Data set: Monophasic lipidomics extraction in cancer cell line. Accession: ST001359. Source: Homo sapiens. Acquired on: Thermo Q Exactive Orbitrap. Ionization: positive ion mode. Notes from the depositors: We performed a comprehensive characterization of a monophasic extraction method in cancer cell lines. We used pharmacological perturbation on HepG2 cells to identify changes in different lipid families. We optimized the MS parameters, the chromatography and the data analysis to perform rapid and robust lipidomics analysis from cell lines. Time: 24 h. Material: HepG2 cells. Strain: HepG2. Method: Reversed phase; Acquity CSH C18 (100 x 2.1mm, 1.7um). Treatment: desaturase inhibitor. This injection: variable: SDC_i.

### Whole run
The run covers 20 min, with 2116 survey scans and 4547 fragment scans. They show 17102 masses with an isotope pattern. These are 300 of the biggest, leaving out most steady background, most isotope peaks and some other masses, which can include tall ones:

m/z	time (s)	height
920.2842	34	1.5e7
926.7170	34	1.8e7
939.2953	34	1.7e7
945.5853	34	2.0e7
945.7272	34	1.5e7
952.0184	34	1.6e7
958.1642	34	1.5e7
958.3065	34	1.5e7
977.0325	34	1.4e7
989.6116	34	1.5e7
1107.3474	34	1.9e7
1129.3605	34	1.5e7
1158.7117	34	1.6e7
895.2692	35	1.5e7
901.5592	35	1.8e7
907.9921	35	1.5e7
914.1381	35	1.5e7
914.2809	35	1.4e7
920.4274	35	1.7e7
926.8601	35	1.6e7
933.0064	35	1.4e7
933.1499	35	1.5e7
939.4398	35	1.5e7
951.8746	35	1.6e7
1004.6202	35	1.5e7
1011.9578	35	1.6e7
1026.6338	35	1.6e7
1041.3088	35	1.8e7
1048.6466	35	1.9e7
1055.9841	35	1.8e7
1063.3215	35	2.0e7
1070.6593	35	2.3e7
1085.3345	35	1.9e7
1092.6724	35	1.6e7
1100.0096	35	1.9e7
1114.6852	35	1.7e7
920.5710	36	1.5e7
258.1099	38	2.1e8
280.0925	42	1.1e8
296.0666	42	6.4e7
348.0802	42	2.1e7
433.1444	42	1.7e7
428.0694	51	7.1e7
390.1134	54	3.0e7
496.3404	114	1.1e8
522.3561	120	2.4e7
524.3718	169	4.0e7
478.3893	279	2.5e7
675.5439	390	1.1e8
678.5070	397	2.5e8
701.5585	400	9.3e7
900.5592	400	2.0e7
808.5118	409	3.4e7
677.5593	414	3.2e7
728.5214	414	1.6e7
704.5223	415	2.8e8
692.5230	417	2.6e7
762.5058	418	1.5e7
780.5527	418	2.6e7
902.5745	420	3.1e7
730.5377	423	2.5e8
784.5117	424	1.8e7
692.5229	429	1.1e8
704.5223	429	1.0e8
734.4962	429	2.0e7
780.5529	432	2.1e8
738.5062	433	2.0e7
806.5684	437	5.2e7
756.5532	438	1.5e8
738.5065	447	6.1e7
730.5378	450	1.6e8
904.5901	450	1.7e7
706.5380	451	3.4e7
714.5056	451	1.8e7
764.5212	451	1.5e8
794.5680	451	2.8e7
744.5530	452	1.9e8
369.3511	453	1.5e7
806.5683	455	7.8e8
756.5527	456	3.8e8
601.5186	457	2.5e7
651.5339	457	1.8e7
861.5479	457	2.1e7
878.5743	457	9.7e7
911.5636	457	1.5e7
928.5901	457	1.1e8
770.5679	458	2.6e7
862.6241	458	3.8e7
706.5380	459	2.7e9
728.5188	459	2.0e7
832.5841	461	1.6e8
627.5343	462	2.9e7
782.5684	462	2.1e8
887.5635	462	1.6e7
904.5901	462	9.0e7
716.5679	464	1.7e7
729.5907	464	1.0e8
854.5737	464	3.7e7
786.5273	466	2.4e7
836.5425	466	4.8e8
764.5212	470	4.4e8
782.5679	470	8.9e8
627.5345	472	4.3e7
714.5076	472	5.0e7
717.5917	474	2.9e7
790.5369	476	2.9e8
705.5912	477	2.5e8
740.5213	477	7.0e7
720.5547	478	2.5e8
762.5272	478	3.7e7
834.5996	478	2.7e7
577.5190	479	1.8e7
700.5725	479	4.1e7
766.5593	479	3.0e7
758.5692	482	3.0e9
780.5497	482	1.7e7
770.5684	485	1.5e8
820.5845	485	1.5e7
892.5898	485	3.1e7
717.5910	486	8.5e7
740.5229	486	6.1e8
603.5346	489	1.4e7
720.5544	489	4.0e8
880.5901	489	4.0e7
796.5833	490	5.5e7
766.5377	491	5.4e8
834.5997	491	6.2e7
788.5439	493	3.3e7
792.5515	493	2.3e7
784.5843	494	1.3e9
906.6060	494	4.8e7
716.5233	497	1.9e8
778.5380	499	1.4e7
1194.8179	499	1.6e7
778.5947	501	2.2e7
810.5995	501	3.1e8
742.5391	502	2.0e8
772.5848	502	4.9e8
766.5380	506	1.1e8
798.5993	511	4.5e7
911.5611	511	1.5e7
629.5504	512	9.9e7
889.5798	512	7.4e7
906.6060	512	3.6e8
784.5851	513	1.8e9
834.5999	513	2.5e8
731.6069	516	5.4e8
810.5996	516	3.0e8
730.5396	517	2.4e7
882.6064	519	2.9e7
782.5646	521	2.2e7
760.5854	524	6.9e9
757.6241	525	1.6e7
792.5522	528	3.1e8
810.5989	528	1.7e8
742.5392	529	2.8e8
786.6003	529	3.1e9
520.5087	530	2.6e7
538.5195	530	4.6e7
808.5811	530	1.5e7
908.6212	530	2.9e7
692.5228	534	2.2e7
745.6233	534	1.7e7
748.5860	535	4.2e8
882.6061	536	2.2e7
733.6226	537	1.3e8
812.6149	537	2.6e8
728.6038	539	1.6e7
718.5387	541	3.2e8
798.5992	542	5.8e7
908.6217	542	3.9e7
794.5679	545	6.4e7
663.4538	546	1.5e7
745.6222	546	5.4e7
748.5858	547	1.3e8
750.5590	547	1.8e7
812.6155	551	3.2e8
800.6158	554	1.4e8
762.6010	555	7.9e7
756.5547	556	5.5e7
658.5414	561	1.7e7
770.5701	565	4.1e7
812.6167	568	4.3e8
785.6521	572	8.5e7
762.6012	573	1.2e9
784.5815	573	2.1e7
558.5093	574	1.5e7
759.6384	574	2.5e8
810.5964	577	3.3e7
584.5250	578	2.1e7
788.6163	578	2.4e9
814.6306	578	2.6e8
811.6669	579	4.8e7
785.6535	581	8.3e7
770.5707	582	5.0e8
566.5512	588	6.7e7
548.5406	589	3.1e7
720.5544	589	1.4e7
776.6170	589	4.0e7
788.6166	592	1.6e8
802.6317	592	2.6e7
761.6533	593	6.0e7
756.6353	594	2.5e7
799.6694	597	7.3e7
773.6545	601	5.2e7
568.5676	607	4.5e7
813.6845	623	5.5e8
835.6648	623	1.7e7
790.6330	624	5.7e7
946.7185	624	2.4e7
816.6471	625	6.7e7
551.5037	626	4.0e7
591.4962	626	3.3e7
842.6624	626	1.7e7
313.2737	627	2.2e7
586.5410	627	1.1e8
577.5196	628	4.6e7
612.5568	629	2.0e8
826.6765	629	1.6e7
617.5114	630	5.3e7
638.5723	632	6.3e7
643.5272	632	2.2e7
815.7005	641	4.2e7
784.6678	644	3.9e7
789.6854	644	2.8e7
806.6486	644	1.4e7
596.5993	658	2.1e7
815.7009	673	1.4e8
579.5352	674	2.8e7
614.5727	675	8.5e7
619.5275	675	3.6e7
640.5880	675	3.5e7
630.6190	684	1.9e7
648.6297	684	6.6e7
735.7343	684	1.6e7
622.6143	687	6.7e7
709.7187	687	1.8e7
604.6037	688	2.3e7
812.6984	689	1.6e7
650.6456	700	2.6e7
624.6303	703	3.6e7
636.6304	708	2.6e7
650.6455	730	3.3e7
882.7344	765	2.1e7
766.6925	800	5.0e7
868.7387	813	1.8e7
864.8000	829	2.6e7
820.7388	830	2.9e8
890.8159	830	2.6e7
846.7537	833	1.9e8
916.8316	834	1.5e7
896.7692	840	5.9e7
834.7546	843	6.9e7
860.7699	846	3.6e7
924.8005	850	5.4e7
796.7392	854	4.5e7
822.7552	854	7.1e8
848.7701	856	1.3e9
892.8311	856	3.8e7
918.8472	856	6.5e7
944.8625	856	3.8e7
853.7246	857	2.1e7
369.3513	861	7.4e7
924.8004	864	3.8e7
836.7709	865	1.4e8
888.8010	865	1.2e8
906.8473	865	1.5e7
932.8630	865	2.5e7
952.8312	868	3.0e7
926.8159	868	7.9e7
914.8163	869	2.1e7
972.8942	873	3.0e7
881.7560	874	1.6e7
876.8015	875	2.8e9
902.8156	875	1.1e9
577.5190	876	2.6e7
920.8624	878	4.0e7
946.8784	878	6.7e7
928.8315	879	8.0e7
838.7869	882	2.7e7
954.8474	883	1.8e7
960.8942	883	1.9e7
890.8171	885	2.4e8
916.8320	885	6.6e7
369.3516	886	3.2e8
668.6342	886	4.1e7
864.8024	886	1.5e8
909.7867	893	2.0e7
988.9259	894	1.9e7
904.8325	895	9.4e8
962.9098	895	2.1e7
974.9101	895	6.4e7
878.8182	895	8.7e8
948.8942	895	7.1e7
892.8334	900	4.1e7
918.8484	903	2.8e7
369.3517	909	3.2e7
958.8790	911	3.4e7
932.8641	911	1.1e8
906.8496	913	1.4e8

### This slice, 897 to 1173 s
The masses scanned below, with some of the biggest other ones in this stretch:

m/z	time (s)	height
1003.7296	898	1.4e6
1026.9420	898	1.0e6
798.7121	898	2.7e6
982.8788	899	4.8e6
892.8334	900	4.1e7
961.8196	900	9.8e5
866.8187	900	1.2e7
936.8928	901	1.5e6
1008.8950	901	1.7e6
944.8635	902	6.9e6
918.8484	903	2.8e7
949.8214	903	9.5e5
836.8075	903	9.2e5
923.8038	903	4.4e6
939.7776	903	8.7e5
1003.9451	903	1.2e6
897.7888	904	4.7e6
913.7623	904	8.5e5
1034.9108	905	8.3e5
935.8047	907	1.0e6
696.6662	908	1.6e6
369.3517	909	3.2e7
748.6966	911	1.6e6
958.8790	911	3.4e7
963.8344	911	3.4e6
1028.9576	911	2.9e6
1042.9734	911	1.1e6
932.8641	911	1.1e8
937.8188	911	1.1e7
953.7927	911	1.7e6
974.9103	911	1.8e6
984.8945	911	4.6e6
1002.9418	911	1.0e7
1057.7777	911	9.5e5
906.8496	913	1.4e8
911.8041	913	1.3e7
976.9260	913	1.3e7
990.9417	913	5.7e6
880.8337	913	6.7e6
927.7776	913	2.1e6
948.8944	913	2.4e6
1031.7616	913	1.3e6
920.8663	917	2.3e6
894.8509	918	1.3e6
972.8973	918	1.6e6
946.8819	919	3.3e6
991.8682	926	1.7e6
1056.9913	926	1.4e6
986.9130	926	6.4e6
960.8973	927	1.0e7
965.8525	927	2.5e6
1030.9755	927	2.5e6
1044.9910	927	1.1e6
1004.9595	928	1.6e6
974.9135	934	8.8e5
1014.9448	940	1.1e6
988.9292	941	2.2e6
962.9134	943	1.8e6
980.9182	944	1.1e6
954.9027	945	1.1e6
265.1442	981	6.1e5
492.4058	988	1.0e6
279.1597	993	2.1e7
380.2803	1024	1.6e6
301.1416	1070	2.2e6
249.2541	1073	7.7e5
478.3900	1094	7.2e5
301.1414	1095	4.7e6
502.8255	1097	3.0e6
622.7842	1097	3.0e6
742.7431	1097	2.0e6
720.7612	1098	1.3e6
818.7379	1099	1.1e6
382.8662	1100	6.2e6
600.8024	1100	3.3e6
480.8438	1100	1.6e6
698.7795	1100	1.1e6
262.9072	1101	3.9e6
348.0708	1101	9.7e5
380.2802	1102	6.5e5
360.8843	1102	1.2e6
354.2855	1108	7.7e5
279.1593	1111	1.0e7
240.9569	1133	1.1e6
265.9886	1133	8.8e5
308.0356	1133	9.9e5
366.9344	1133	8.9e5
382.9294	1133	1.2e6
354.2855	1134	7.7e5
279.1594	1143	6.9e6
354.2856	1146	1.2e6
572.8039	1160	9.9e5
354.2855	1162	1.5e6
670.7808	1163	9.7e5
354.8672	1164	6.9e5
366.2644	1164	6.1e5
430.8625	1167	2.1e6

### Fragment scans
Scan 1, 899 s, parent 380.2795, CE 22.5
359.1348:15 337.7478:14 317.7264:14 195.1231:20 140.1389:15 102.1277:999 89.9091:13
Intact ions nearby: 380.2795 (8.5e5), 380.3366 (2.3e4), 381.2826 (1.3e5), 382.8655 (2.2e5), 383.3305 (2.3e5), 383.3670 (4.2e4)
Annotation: Best ion formula, uncertain: C22H38NO4+.

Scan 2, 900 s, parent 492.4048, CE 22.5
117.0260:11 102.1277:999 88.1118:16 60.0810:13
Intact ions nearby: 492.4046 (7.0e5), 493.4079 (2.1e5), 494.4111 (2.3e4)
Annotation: Best ion formula, uncertain: C30H54NO4+.

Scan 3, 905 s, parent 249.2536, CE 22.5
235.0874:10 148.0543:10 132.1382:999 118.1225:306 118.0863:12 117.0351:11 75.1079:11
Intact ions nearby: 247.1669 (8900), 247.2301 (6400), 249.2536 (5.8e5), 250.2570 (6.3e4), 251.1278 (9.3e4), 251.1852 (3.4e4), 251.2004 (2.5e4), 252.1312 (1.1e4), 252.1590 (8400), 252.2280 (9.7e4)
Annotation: Low-mass fragments fit 132.1382 C7H18NO+, 118.1225 C6H16NO+.

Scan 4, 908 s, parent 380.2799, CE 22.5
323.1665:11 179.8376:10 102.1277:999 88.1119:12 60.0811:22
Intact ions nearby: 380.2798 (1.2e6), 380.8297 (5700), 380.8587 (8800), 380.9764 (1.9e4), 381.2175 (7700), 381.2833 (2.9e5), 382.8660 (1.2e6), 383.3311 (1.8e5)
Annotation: Best ion formula, uncertain: C22H38NO4+. This scan alone may not settle the call.

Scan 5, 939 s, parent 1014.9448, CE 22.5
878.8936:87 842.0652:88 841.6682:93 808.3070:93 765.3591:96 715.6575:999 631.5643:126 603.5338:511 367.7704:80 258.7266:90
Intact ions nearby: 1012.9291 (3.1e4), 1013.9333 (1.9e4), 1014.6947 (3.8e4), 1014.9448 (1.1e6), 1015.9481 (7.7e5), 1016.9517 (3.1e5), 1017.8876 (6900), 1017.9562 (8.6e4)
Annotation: Level 3: TG 62:3 | C65H120O6 | [M+NH4]+.

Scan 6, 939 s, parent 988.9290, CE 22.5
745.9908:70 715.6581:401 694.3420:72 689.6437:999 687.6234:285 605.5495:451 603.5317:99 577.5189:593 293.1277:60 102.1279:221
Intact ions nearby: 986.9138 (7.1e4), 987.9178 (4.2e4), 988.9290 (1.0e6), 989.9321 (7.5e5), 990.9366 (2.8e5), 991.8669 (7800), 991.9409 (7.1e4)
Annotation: Fragments: 715.6581 C47H87O4+, 689.6437 C45H85O4+, 605.5495 C39H73O4+, 577.5189 C37H69O4+. The ion is C63H122NO6+. Likely class: Glycerolipids.

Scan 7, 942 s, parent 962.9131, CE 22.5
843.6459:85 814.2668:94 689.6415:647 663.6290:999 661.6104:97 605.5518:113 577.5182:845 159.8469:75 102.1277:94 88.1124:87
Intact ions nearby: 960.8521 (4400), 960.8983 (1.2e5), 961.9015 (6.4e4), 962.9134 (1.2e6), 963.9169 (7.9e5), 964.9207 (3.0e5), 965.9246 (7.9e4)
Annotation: Fragments: 689.6415 C45H85O4+, 663.6290 C43H83O4+, 661.6104 C43H81O4+, 605.5518 C39H73O4+, 577.5182 C37H69O4+, 102.1277 C6H16N+. Lipid: TG 58:1 (C61H116O6, [M+NH4]+).

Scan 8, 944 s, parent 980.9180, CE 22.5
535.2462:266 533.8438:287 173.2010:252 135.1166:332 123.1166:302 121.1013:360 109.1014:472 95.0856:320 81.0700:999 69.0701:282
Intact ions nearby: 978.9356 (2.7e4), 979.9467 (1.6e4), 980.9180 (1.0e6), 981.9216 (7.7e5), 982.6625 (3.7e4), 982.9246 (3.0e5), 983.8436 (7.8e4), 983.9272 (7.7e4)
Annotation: Low-mass fragments fit 135.1166 C10H15+, 121.1013 C9H13+, 109.1014 C8H13+, 95.0856 C7H11+, 81.0700 C6H9+.

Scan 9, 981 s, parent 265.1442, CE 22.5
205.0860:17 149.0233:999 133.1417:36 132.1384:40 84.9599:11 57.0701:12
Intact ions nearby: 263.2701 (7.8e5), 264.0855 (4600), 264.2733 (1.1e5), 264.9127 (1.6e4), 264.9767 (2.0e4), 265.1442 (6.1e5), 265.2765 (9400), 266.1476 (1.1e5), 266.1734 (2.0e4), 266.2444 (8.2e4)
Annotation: Likely formula C15H20O4 ([M+H]+, ion C15H21O4+). Likely class: Benzene and substituted derivatives.
Structure candidates for C15H20O4 [M+H]+, most likely first: CCCCOC(=O)c1ccccc1C(=O)OCCC (0.10) | something else (0.90)

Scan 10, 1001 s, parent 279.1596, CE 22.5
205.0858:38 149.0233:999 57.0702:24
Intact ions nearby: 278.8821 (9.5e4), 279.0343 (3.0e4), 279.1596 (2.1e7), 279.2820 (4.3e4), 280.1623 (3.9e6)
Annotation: Likely formula C16H22O4 ([M+H]+, ion C16H23O4+). Likely class: Benzene and substituted derivatives.
Structure candidates for C16H22O4 [M+H]+, most likely first: Dibutyl phthalate, CCCCOC(=O)c1ccccc1C(=O)OCCCC (0.44) | Diisobutyl phthalate, CC(C)COC(=O)c1ccccc1C(=O)OCC(C)C (0.08) | Butyl isobutyl phthalate, CCCCOC(=O)c1ccccc1C(=O)OCC(C)C (0.06) | Octyl hydrogen phthalate, CCCCCCCCOC(=O)c1ccccc1C(=O)O (0.04) | something else (0.38)

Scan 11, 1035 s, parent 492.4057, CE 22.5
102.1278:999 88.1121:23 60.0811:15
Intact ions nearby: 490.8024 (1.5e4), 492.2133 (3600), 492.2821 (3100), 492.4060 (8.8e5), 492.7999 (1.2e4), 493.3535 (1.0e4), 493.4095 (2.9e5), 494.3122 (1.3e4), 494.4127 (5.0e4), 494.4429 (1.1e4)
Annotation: Best ion formula, uncertain: C30H54NO4+.

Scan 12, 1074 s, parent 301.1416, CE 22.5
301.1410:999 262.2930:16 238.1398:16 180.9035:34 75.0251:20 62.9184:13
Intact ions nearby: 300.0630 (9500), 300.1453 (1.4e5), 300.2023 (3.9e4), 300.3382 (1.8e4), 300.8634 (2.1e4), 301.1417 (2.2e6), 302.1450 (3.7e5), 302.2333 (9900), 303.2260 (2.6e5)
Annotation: The ion is C16H22NaO4+. Another ion of the same compound would help confirm this.

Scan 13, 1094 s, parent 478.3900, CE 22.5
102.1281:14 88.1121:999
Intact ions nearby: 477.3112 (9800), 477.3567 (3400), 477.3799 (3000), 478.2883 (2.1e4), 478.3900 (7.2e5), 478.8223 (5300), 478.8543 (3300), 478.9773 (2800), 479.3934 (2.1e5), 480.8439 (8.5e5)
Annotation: The ion is C29H52NO4+.

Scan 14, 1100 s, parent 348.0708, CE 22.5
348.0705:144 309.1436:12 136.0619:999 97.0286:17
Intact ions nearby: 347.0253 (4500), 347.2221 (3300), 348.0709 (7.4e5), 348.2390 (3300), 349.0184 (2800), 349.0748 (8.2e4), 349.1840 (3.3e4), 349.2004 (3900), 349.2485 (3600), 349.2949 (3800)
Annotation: The ion is C10H15N5O7P+.
Structure candidates for C10H14N5O7P [M+H]+, most likely first: adenosine 5'-monophosphate, Nc1ncnc2c1ncn2C1OC(COP(=O)(O)O)C(O)C1O (0.38) | Nc1ncnc2c1cnn2C1OC(COP(=O)(O)O)C(O)C1O (0.06) | 2'-Adenylic acid, Nc1ncnc2c1ncn2C1OC(CO)C(O)C1OP(=O)(O)O (0.06) | 3'-AMP, Nc1ncnc2c1ncn2C1OC(CO)C(OP(=O)(O)O)C1O (0.04) | something else (0.46)

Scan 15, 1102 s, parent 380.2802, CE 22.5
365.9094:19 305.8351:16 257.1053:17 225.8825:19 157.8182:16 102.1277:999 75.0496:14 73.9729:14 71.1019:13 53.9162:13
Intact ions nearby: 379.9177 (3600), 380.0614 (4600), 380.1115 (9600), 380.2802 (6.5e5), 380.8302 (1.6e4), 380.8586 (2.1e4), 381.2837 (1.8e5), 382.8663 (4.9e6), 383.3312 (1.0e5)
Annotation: Best ion formula, uncertain: C22H38NO4+.

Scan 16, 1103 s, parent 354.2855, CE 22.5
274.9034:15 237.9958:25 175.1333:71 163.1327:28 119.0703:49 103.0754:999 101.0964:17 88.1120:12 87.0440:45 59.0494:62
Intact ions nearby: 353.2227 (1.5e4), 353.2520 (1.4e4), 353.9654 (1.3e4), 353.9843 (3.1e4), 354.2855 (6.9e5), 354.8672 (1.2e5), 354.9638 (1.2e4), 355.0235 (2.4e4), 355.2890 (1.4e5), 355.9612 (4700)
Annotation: Likely formula C17H36O6 ([M+NH4]+, ion C17H40NO6+). Likely class: Organooxygen compounds.
Structure candidates for C17H36O6 [M+NH4]+, most likely first: CCCCOCCOCCOCOCCOCCOCCCC (0.24) | something else (0.76)

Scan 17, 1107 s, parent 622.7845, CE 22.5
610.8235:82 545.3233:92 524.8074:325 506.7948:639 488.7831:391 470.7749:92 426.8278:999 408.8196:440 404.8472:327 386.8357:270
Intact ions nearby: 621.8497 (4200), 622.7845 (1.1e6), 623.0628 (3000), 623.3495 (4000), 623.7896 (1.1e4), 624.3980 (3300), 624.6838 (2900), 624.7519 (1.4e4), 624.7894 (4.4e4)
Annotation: Likely inorganic or metal-containing ion.

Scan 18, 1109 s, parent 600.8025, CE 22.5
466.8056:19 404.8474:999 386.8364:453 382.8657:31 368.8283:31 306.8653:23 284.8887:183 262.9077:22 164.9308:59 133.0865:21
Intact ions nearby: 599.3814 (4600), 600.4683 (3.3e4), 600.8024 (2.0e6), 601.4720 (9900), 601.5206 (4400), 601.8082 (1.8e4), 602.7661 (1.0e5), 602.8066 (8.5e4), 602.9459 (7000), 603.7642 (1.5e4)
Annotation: Likely inorganic or metal-containing ion.

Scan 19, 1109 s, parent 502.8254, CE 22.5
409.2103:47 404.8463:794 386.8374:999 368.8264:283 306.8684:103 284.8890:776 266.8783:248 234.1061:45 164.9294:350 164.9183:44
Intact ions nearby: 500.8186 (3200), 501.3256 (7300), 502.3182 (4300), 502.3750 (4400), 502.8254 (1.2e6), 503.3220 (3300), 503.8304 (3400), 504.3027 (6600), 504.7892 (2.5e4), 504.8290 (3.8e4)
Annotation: Likely inorganic or metal-containing ion.

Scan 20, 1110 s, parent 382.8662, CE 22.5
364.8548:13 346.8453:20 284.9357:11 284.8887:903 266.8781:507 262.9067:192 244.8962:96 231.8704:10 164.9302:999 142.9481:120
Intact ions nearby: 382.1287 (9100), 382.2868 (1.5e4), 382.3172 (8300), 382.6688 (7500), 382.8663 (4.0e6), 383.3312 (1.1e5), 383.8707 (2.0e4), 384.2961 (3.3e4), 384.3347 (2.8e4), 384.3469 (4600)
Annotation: Likely inorganic or metal-containing ion.

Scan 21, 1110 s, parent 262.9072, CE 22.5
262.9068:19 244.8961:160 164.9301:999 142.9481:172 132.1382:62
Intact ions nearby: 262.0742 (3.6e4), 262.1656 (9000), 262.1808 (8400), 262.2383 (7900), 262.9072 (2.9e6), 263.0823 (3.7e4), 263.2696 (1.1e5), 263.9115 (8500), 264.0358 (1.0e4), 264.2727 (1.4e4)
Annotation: Likely inorganic or metal-containing ion.

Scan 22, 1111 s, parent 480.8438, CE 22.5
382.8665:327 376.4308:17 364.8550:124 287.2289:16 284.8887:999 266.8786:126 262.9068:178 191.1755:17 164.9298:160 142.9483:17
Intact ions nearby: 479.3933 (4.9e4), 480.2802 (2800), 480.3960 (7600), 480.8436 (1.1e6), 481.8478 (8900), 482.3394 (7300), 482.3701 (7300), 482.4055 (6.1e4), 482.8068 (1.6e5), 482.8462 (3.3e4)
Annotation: Likely inorganic or metal-containing ion.

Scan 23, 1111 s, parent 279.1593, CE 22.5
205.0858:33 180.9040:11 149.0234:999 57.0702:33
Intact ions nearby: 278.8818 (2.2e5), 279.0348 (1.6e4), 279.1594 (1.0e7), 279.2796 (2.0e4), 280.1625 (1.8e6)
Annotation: [M+H]+ of C16H22O4; a weak lead is Dibutyl phthalate, CCCCOC(=O)c1ccccc1C(=O)OCCCC or something close to it.
Structure candidates for C16H22O4 [M+H]+, most likely first: Dibutyl phthalate, CCCCOC(=O)c1ccccc1C(=O)OCCCC (0.38) | Butyl isobutyl phthalate, CCCCOC(=O)c1ccccc1C(=O)OCC(C)C (0.08) | Octyl hydrogen phthalate, CCCCCCCCOC(=O)c1ccccc1C(=O)O (0.05) | Diisobutyl phthalate, CC(C)COC(=O)c1ccccc1C(=O)OCC(C)C (0.03) | something else (0.46)

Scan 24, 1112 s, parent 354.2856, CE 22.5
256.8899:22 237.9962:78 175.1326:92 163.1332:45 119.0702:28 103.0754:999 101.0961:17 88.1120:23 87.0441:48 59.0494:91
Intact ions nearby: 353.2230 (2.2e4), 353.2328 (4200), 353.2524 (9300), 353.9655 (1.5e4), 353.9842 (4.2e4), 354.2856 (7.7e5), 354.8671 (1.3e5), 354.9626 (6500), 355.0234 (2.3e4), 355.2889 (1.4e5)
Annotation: Assigned product ions: 175.1326 C9H19O3+, 103.0754 C5H11O2+, 59.0494 C3H7O+. Likely formula C17H36O6 ([M+NH4]+, ion C17H40NO6+). Likely class: Organooxygen compounds.
Structure candidates for C17H36O6 [M+NH4]+, most likely first: CCCCOCCOCCOCOCCOCCOCCCC (0.24) | something else (0.76)

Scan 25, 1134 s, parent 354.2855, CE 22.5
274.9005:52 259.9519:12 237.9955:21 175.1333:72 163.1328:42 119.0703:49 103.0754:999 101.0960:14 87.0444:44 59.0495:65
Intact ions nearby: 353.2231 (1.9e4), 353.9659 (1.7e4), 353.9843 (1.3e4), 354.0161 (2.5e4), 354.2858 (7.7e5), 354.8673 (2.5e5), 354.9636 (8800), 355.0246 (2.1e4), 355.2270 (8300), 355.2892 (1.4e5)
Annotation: Peaks explained: 175.1333 C9H19O3+, 119.0703 C5H11O3+, 103.0754 C5H11O2+, 59.0495 C3H7O+. Likely formula C17H36O6 ([M+NH4]+, ion C17H40NO6+). Likely class: Organooxygen compounds.
Structure candidates for C17H36O6 [M+NH4]+, most likely first: CCCCOCCOCCOCOCCOCCOCCCC (0.24) | something else (0.76)

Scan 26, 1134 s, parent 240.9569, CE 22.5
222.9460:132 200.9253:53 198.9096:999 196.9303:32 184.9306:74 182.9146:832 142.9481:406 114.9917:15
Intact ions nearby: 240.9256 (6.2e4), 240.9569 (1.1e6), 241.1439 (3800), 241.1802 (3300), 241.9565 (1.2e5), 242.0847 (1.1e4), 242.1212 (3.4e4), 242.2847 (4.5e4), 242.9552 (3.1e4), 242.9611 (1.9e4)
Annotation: Likely inorganic or metal-containing ion.

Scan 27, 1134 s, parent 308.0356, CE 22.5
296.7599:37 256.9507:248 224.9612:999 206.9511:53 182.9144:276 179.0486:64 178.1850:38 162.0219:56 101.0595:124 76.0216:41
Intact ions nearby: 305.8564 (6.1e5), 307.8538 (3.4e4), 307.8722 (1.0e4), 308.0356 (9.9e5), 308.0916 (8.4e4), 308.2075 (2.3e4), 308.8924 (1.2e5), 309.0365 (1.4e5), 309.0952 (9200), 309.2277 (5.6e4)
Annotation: Likely inorganic or metal-containing ion.

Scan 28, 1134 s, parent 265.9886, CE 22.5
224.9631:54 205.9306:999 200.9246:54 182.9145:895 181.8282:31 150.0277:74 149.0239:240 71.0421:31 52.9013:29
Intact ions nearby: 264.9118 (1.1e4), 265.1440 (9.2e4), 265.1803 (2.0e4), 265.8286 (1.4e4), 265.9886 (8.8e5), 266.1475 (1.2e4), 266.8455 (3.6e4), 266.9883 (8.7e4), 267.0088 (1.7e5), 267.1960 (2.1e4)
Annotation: Likely inorganic or metal-containing ion.

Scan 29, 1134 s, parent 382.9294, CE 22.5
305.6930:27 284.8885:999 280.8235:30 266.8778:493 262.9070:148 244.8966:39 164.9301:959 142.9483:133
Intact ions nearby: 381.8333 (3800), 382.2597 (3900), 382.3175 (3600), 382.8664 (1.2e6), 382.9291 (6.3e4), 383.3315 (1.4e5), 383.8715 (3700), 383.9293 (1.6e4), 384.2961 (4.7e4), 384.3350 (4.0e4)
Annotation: Likely inorganic or metal-containing ion. The spectrum may be mixed.

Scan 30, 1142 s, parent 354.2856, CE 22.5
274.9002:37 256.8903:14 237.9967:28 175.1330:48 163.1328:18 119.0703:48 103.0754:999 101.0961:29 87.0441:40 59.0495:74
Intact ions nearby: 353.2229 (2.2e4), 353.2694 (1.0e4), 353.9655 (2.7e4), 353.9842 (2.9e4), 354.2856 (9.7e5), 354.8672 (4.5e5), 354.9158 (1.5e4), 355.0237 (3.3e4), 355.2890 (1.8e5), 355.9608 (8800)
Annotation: Peaks explained: 175.1330 C9H19O3+, 119.0703 C5H11O3+, 103.0754 C5H11O2+, 59.0495 C3H7O+. Likely formula C17H36O6 ([M+NH4]+, ion C17H40NO6+). Likely class: Organooxygen compounds.
Structure candidates for C17H36O6 [M+NH4]+, most likely first: CCCCOCCOCCOCOCCOCCOCCCC (0.24) | something else (0.76)

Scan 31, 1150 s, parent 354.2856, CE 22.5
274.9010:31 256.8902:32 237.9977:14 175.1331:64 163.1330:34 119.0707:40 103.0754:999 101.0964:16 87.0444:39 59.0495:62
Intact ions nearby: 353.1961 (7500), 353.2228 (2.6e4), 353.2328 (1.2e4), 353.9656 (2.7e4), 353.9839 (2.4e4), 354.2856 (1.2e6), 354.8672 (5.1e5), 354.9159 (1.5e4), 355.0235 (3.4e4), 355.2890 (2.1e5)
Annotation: Likely formula C17H36O6 ([M+NH4]+, ion C17H40NO6+). Likely class: Organooxygen compounds.
Structure candidates for C17H36O6 [M+NH4]+, most likely first: CCCCOCCOCCOCOCCOCCOCCCC (0.24) | something else (0.76)

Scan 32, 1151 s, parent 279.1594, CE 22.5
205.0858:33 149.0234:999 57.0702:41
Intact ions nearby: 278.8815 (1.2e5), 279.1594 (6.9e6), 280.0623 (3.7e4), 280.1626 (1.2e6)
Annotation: The ion is C16H23O4+. Likely class: Benzene and substituted derivatives.
Structure candidates for C16H22O4 [M+H]+, most likely first: Dibutyl phthalate, CCCCOC(=O)c1ccccc1C(=O)OCCCC (0.44) | Diisobutyl phthalate, CC(C)COC(=O)c1ccccc1C(=O)OCC(C)C (0.07) | Butyl isobutyl phthalate, CCCCOC(=O)c1ccccc1C(=O)OCC(C)C (0.06) | Octyl hydrogen phthalate, CCCCCCCCOC(=O)c1ccccc1C(=O)O (0.04) | something else (0.39)

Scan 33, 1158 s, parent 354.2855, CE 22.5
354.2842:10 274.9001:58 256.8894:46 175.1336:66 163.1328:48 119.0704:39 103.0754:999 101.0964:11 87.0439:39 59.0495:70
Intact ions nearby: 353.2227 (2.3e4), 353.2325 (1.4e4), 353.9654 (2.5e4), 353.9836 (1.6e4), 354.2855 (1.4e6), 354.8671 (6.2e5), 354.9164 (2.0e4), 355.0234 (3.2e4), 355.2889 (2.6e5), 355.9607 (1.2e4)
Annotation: Likely formula C17H36O6 ([M+NH4]+, ion C17H40NO6+). Likely class: Organooxygen compounds.
Structure candidates for C17H36O6 [M+NH4]+, most likely first: CCCCOCCOCCOCOCCOCCOCCCC (0.24) | something else (0.76)

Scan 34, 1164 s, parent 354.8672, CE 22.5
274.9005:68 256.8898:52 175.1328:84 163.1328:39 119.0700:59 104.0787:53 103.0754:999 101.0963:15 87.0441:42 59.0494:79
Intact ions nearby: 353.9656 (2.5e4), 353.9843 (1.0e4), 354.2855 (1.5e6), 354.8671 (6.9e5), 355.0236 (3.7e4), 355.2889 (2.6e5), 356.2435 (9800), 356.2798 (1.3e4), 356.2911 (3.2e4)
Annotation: Low-mass fragments fit 119.0700 C5H11O3+, 59.0494 C3H7O+. The spectrum may be mixed.

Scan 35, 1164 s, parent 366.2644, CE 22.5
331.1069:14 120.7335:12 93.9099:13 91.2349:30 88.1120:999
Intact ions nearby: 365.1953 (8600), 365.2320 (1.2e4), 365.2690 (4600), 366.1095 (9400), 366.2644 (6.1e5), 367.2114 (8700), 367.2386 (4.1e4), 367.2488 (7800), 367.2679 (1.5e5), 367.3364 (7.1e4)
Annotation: Best ion formula, uncertain: C21H36NO4+.
Structure candidates for C21H32O4 [M+NH4]+, most likely first: CC(=O)C1(O)CCC2C3CCC4CC(O)CCC4(C)C3C(=O)CC21C (0.25) | something else (0.75)

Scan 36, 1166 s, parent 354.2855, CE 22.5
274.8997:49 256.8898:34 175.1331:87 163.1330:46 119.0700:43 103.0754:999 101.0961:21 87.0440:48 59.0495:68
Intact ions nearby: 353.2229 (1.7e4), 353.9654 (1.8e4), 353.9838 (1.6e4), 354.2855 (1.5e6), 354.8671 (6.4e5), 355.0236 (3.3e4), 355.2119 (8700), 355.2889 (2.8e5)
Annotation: Likely formula C17H36O6 ([M+NH4]+, ion C17H40NO6+). Likely class: Organooxygen compounds.
Structure candidates for C17H36O6 [M+NH4]+, most likely first: CCCCOCCOCCOCOCCOCCOCCCC (0.24) | something else (0.76)

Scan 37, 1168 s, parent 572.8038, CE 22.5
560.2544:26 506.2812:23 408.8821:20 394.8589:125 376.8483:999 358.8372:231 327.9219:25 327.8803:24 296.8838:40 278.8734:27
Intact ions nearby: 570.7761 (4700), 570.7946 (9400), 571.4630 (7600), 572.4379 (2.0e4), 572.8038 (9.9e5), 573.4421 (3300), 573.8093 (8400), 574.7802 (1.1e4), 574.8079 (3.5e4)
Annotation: Likely inorganic or metal-containing ion.

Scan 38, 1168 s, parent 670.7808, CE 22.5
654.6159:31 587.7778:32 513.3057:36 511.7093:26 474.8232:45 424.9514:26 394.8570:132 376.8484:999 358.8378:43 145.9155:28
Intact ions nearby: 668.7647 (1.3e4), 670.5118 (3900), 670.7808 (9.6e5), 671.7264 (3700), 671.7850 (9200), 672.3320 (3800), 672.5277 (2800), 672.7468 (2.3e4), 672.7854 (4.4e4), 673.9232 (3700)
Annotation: Likely inorganic or metal-containing ion.

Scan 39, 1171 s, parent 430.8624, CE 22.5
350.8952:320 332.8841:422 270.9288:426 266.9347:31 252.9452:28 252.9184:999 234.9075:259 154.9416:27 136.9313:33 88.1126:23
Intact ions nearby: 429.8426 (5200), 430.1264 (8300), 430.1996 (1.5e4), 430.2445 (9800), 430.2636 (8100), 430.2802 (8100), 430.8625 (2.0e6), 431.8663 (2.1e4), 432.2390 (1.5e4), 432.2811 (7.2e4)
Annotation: Likely inorganic or metal-containing ion.

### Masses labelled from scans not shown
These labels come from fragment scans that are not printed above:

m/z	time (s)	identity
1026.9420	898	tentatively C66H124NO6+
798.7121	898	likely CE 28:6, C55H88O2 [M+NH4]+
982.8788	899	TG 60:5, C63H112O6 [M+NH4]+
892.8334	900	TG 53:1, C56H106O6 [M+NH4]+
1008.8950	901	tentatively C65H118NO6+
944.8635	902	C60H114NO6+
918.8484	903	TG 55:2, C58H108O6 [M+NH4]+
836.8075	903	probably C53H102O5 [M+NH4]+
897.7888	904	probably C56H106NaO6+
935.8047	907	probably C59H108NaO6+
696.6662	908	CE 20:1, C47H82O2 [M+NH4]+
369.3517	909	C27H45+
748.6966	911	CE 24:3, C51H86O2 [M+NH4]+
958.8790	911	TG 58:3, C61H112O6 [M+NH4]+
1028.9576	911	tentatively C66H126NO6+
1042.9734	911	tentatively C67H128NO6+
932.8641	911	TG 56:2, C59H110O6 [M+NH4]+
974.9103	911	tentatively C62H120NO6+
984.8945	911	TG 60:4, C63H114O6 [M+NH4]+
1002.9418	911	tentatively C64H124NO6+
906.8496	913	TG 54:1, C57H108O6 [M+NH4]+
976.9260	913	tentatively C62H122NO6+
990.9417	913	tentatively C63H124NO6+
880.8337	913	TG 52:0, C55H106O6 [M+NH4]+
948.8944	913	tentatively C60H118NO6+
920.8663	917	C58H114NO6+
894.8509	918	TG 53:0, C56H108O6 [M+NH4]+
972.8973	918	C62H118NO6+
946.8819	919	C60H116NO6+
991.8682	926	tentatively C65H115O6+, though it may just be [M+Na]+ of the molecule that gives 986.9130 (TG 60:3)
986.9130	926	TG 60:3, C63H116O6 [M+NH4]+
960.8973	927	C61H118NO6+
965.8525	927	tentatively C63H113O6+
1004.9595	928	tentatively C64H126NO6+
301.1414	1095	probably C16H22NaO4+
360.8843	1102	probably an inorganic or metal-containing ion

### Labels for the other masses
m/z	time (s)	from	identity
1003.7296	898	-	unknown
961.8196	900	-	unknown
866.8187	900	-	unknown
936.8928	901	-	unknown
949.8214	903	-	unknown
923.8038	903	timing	probably [M+Na]+ of the molecule that gives 918.8484 (TG 55:2)
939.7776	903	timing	probably [M+K]+ of the molecule that gives 918.8484 (TG 55:2)
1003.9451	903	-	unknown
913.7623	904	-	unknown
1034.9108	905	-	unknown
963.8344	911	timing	probably [M+Na]+ of the molecule that gives 958.8790 (TG 58:3)
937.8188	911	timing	probably [M+Na]+ of the molecule that gives 932.8641 (TG 56:2)
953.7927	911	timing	probably [M+K]+ of the molecule that gives 932.8641 (TG 56:2)
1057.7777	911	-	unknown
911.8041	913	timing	probably [M+Na]+ of the molecule that gives 906.8496 (TG 54:1)
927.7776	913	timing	probably [M+K]+ of the molecule that gives 906.8496 (TG 54:1)
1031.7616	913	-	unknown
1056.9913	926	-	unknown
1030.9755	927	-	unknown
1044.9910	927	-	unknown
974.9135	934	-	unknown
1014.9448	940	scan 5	TG 62:3, C65H120O6 [M+NH4]+
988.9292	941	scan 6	C63H122NO6+
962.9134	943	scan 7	TG 58:1, C61H116O6 [M+NH4]+
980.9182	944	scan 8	unknown
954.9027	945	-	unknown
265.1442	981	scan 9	probably C15H20O4 [M+H]+
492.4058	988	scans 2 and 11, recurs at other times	tentatively C30H54NO4+ (perhaps background, or a peak's tail)
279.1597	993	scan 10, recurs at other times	probably C16H22O4 [M+H]+ (perhaps background, or a peak's tail)
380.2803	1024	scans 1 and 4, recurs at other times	tentatively C22H38NO4+ (perhaps background, or a peak's tail)
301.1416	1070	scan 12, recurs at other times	probably C16H22NaO4+ (perhaps background, or a peak's tail)
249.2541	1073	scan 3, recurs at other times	unknown (perhaps background, or a peak's tail)
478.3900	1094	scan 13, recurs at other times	C29H52NO4+ (perhaps background, or a peak's tail)
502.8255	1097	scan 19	probably an inorganic or metal-containing ion
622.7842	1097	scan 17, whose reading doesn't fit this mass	unknown
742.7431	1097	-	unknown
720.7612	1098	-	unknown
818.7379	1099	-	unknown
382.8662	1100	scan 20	probably an inorganic or metal-containing ion
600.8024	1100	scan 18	probably an inorganic or metal-containing ion
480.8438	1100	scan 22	probably an inorganic or metal-containing ion
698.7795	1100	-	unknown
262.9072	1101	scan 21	probably an inorganic or metal-containing ion
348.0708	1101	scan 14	C10H15N5O7P+
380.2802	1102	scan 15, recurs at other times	tentatively C22H38NO4+ (perhaps background, or a peak's tail)
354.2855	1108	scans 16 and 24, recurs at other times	probably C17H36O6 [M+NH4]+ (perhaps background, or a peak's tail)
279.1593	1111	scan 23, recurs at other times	tentatively Dibutyl phthalate or an isomer, C16H22O4 [M+H]+, usually a lab contaminant (perhaps background, or a peak's tail)
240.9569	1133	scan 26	probably an inorganic or metal-containing ion
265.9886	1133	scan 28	probably an inorganic or metal-containing ion
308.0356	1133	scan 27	probably an inorganic or metal-containing ion
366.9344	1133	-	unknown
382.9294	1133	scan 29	probably an inorganic or metal-containing ion
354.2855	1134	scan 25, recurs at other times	probably C17H36O6 [M+NH4]+ (perhaps background, or a peak's tail)
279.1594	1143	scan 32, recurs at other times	C16H23O4+ (perhaps background, or a peak's tail)
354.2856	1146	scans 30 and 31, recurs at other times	probably C17H36O6 [M+NH4]+ (perhaps background, or a peak's tail)
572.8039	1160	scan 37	probably an inorganic or metal-containing ion
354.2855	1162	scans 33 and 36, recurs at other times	probably C17H36O6 [M+NH4]+ (perhaps background, or a peak's tail)
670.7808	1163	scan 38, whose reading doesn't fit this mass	unknown
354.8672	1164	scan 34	unknown
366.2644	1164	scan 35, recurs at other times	tentatively C21H36NO4+ (perhaps background, or a peak's tail)
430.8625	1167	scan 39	probably an inorganic or metal-containing ion

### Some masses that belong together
- At 903 s, 3 masses probably come from one molecule, TG 55:2 (C58H108O6): 918.8484 [M+NH4]+, 923.8038 [M+Na]+ and 939.7776 [M+K]+.
- At 911 s, 2 masses probably come from one molecule, TG 58:3 (C61H112O6): 958.8790 [M+NH4]+ and 963.8344 [M+Na]+.
- At 911 s, 3 masses probably come from one molecule, TG 56:2 (C59H110O6): 932.8641 [M+NH4]+, 937.8188 [M+Na]+ and 953.7927 [M+K]+.
- At 913 s, 3 masses probably come from one molecule, TG 54:1 (C57H108O6): 906.8496 [M+NH4]+, 911.8041 [M+Na]+ and 927.7776 [M+K]+.